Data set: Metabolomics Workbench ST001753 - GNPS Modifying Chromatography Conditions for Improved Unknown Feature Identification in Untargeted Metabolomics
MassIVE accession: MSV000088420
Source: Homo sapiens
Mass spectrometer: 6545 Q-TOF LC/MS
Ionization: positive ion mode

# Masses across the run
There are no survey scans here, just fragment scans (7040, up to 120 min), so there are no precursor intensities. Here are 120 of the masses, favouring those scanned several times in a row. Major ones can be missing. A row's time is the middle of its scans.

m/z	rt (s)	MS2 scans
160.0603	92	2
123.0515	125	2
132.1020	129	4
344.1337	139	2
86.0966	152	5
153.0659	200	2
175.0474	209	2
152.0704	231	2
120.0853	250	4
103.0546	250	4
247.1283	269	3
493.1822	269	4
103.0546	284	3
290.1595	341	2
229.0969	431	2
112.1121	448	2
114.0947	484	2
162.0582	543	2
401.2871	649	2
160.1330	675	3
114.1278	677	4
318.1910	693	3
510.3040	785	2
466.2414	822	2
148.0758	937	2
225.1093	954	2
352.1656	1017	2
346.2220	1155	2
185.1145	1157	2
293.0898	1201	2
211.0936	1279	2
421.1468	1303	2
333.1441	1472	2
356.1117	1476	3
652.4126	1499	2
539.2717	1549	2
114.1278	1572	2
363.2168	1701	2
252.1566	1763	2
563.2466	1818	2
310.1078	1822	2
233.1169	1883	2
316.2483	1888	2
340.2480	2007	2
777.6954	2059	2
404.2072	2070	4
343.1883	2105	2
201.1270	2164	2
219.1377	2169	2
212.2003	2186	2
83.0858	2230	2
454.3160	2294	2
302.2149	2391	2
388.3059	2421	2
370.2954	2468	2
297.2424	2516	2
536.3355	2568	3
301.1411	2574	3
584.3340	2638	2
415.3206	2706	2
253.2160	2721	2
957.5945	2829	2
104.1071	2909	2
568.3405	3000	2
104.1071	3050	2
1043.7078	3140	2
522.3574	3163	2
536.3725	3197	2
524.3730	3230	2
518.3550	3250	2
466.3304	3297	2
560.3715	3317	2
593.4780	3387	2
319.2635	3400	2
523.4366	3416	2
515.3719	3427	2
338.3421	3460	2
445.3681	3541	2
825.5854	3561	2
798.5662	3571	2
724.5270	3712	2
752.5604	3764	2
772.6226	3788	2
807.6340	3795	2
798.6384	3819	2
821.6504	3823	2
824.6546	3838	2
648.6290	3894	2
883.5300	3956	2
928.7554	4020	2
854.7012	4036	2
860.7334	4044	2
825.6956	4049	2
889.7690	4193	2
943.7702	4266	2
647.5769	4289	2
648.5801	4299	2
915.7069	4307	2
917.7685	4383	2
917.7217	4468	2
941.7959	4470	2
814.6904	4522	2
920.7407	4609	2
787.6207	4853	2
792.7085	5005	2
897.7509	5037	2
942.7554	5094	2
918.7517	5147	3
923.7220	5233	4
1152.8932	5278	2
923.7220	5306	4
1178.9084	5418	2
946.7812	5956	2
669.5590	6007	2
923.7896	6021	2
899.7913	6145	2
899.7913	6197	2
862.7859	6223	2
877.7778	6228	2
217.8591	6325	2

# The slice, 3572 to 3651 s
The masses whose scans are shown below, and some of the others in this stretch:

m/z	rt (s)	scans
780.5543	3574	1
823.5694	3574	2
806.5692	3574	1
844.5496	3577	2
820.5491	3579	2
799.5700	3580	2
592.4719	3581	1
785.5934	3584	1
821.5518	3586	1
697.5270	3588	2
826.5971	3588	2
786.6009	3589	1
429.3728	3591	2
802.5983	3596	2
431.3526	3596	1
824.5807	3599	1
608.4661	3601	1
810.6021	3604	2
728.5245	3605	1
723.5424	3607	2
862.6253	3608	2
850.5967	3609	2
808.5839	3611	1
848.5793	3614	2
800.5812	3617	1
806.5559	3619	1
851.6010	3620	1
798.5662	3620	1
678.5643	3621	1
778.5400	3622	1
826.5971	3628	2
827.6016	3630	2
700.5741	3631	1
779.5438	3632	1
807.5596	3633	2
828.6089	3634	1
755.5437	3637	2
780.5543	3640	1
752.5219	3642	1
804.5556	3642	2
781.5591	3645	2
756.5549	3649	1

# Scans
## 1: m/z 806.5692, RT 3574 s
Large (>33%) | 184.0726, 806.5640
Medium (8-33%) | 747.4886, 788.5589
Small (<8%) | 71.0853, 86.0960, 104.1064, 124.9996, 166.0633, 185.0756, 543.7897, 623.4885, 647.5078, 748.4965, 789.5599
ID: Lipid PC 38:6 (C46H80NO8P, [M+H]+); chains and positions are not fixed.
Fragment ions: 86.0960: C5H12N+; 184.0726: C5H15NO4P+; 788.5589: C46H79NO7P+; 806.5640: C46H81NO8P+ precursor

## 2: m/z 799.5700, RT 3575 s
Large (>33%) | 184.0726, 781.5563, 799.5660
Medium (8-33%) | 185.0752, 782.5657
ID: A weak lead: PC 36:4;O, C44H80NO9P, [M+H]+. What was isolated is the M+1 isotope of that ion.

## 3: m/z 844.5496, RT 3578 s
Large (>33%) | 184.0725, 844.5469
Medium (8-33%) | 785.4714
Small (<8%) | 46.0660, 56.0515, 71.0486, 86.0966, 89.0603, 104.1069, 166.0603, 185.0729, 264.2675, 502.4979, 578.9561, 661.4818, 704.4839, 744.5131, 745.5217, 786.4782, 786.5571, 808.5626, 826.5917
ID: Tentative composition C46H80NNaO9P+.
Fragment ions: 785.4714: C43H71NaO9P+; 844.5469: C46H80NNaO9P+ precursor

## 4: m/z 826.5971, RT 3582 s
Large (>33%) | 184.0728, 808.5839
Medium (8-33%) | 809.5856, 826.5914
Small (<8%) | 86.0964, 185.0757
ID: C46H85NO9P+; most likely C46H84NO9P as [M+H]+. No structure assigned. Likely class: Glycerophospholipids.
Fragment ions: 184.0728: C5H15NO4P+; 808.5839: C46H83NO8P+; 826.5914: C46H85NO9P+ precursor

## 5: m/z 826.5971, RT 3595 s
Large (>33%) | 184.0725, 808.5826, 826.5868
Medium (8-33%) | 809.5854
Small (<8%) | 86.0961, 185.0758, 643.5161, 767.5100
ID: C46H85NO9P+; most likely C46H84NO9P as [M+H]+. No structure assigned. Likely class: Glycerophospholipids.
Fragment ions: 184.0725: C5H15NO4P+; 808.5826: C46H83NO8P+; 826.5868: C46H85NO9P+ precursor

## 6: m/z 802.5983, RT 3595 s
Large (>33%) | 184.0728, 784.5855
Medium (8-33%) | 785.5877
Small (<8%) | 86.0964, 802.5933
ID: C44H85NO9P+; most likely C44H84NO9P as [M+H]+. No structure assigned. Likely class: Glycerophospholipids.
Fragment ions: 184.0728: C5H15NO4P+; 784.5855: C44H83NO8P+; 802.5933: C44H85NO9P+ precursor

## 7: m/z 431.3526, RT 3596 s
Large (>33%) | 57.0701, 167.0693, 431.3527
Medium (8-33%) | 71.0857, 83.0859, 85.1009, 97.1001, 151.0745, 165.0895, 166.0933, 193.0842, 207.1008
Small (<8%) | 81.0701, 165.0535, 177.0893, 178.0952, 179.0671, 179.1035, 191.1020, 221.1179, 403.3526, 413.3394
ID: C28H47O3+; most likely C28H46O3 as [M+H]+. No structure assigned.
Fragment ions: 57.0701: C4H9+; 71.0857: C5H11+; 81.0701: C6H9+; 83.0859: C6H11+; 85.1009: C6H13+; 97.1001: C7H13+; 151.0745: C9H11O2+; 165.0535: C9H9O3+; 167.0693: C9H11O3+; 207.1008: C12H15O3+; 413.3394: C28H45O2+; 431.3527: C28H47O3+ precursor
Structure candidates for C28H46O3 [M+H]+, most likely first: CC(=CCC1=C(O)C(C)=C(C)C(=O)C1=O)CCCC(C)CCCC(C)CCCC(C)C (25%); CC1=C(C)C2=C(CCC(C)(CCCC(C)CCCC(C)CCCC(C)C)O2)C(=O)C1=O (19%); 2-hexadecyl-2,7,8-trimethyl-3,4-dihydrochromene-5,6-dione, CCCCCCCCCCCCCCCCC1(C)CCC2=C(O1)C(C)=C(C)C(=O)C2=O (3%); not listed (53%)

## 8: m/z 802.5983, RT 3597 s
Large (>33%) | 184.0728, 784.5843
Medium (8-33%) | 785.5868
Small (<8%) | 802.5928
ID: C44H85NO9P+; most likely C44H84NO9P as [M+H]+. No structure assigned. Likely class: Glycerophospholipids.
Fragment ions: 184.0728: C5H15NO4P+; 784.5843: C44H83NO8P+; 802.5928: C44H85NO9P+ precursor

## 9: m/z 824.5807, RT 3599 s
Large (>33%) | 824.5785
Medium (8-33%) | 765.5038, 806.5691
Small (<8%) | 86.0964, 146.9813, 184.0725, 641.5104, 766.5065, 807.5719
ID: Appears at about the same time as scan 6, and the two masses fit one molecule, C44H84NO9P, as [M+H]+ there and [M+Na]+ here. A weak lead: PC 36:2;O, C44H84NO9P, [M+Na]+. Another ion of the same compound would help confirm this.
Fragment ions: 86.0964: C5H12N+; 146.9813: C2H5NaO4P+; 765.5038: C41H75NaO9P+; 806.5691: C44H82NNaO8P+; 824.5785: C44H84NNaO9P+ precursor

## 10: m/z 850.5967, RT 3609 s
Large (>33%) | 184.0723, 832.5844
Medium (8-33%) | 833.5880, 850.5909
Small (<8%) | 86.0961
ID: Probably PC 40:6;O, C48H84NO9P, as [M+H]+.
Fragment ions: 184.0723: C5H15NO4P+; 832.5844: C48H83NO8P+; 850.5909: C48H85NO9P+ precursor

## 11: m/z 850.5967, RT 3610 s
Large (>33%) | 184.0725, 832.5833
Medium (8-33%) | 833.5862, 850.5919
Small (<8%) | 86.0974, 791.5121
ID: Probably PC 40:6;O, C48H84NO9P, as [M+H]+.
Fragment ions: 184.0725: C5H15NO4P+; 832.5833: C48H83NO8P+; 850.5919: C48H85NO9P+ precursor

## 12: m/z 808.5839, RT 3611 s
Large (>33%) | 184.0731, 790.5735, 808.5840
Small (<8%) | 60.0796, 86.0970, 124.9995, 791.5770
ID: Fragments are those of a phosphatidylcholine. Mass fits PC 38:5, C46H82NO8P, as [M+H]+.
Fragment ions: 184.0731: C5H15NO4P+; 790.5735: C46H81NO7P+; 808.5840: C46H83NO8P+ precursor

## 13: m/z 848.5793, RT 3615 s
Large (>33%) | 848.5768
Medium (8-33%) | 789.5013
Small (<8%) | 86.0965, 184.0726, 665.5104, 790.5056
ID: Lipid PC 38:4;O (C46H84NO9P, [M+Na]+); chains and positions are not fixed.
Fragment ions: 86.0965: C5H12N+; 789.5013: C43H75NaO9P+; 848.5768: C46H84NNaO9P+ precursor

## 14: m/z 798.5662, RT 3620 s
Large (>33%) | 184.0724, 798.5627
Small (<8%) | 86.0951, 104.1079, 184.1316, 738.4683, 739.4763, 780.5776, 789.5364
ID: Lipid PC 36:4;O (C44H80NO9P, [M+H]+); chains and positions are not fixed.
Fragment ions: 184.0724: C5H15NO4P+; 798.5627: C44H81NO9P+ precursor

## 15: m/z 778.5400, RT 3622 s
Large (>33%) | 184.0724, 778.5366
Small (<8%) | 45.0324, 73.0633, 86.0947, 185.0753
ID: PC 36:6, C44H76NO8P, [M+H]+; phosphatidylcholine by its class-specific fragments.
Fragment ions: 184.0724: C5H15NO4P+; 778.5366: C44H77NO8P+ precursor

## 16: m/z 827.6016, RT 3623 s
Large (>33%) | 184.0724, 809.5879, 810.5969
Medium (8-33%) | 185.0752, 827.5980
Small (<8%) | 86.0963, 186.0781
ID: A weak lead: PC 38:4;O, C46H84NO9P, [M+H]+. What was isolated is the M+1 isotope of that ion.

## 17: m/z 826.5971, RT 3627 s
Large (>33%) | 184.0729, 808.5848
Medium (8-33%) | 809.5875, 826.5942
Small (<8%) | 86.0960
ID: C46H85NO9P+; most likely C46H84NO9P as [M+H]+. No structure assigned. Likely class: Glycerophospholipids.
Fragment ions: 184.0729: C5H15NO4P+; 808.5848: C46H83NO8P+; 826.5942: C46H85NO9P+ precursor

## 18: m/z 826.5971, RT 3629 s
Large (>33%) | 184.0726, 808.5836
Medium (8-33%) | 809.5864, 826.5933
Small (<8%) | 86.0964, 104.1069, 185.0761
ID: C46H85NO9P+; most likely C46H84NO9P as [M+H]+. No structure assigned. Likely class: Glycerophospholipids.
Fragment ions: 184.0726: C5H15NO4P+; 808.5836: C46H83NO8P+; 826.5933: C46H85NO9P+ precursor

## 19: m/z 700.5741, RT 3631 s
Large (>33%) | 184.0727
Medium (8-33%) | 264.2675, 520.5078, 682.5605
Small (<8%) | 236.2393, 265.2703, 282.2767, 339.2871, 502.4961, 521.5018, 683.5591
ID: Precursor loses H2O to 682.5605, C6H12O6 to 520.5078.

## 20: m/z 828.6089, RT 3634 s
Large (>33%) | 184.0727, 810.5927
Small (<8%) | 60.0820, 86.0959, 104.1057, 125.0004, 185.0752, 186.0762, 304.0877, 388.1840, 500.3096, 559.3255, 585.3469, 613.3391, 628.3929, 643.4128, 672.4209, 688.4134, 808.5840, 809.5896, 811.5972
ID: Tentative composition C46H87NO9P+.

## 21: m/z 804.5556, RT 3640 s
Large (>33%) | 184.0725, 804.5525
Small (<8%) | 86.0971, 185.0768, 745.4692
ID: Lipid PC 38:7 (C46H78NO8P, [M+H]+); chains and positions are not fixed.
Fragment ions: 184.0725: C5H15NO4P+; 804.5525: C46H79NO8P+ precursor

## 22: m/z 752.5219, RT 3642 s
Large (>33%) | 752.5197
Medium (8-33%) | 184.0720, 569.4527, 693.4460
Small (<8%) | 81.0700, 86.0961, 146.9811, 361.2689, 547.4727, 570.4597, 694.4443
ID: C40H76NNaO8P+; most likely C40H76NO8P as [M+Na]+. No structure assigned. Likely class: Glycerophospholipids.
Fragment ions: 86.0961: C5H12N+; 146.9811: C2H5NaO4P+; 361.2689: C21H38NaO3+; 547.4727: C35H63O4+; 570.4597: C31H66NNaO4P+; 693.4460: C37H67NaO8P+; 752.5197: C40H76NNaO8P+ precursor

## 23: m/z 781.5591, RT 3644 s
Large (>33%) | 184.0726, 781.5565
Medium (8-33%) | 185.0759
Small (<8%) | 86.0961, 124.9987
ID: Probably PC 36:5, C44H78NO8P, as [M+H]+. What was isolated is the M+1 isotope of that ion.

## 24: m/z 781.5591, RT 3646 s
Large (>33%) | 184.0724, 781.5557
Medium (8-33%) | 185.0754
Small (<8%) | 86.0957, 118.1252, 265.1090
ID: A weak lead: PC 36:5, C44H78NO8P, [M+H]+. What was isolated is the M+1 isotope of that ion.

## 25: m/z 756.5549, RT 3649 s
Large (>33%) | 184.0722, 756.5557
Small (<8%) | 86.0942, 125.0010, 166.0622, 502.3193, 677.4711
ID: phosphatidylcholine; PC 34:3; C42H78NO8P; [M+H]+.
Fragment ions: 184.0722: C5H15NO4P+; 756.5557: C42H79NO8P+ precursor

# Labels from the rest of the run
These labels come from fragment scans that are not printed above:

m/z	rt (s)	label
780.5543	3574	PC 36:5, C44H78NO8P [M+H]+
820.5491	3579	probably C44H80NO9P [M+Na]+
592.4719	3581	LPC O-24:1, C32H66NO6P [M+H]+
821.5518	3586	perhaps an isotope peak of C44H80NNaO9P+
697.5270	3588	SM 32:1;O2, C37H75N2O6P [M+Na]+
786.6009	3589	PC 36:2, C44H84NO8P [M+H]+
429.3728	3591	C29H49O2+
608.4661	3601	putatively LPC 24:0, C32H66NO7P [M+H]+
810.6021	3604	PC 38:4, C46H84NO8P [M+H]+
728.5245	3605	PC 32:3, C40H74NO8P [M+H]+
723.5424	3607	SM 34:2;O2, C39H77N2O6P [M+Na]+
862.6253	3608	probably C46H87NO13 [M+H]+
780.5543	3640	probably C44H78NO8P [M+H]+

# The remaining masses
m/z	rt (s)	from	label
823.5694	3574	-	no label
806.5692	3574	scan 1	PC 38:6, C46H80NO8P [M+H]+
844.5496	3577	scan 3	tentatively C46H80NNaO9P+
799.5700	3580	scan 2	perhaps an isotope peak of C44H81NO9P+
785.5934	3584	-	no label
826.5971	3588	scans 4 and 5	probably C46H84NO9P [M+H]+
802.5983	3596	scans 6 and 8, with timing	probably [M+H]+ of the molecule that gives 824.5807 (tentatively PC 36:2;O)
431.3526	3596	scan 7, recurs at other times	probably C28H46O3 [M+H]+ (perhaps background, or a peak's tail)
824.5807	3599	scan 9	tentatively PC 36:2;O, C44H84NO9P [M+Na]+
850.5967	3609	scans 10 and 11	likely PC 40:6;O, C48H84NO9P [M+H]+
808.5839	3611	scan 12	PC 38:5, C46H82NO8P [M+H]+
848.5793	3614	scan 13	PC 38:4;O, C46H84NO9P [M+Na]+
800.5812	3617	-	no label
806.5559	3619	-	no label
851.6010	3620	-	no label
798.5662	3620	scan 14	PC 36:4;O, C44H80NO9P [M+H]+
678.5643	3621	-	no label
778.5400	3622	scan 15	PC 36:6, C44H76NO8P [M+H]+
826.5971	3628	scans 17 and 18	probably C46H84NO9P [M+H]+
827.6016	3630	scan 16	perhaps an isotope peak of C46H85NO9P+
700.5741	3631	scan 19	no label
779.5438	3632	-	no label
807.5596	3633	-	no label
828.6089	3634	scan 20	tentatively C46H87NO9P+
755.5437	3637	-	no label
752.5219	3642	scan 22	probably C40H76NO8P [M+Na]+
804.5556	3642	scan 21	PC 38:7, C46H78NO8P [M+H]+
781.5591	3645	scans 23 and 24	perhaps an isotope peak of C44H79NO8P+
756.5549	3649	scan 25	PC 34:3, C42H78NO8P [M+H]+

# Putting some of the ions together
- At 3599 s, 2 masses probably come from one molecule, tentatively PC 36:2;O (C44H84NO9P): 824.5807 [M+Na]+ and 802.5983 [M+H]+.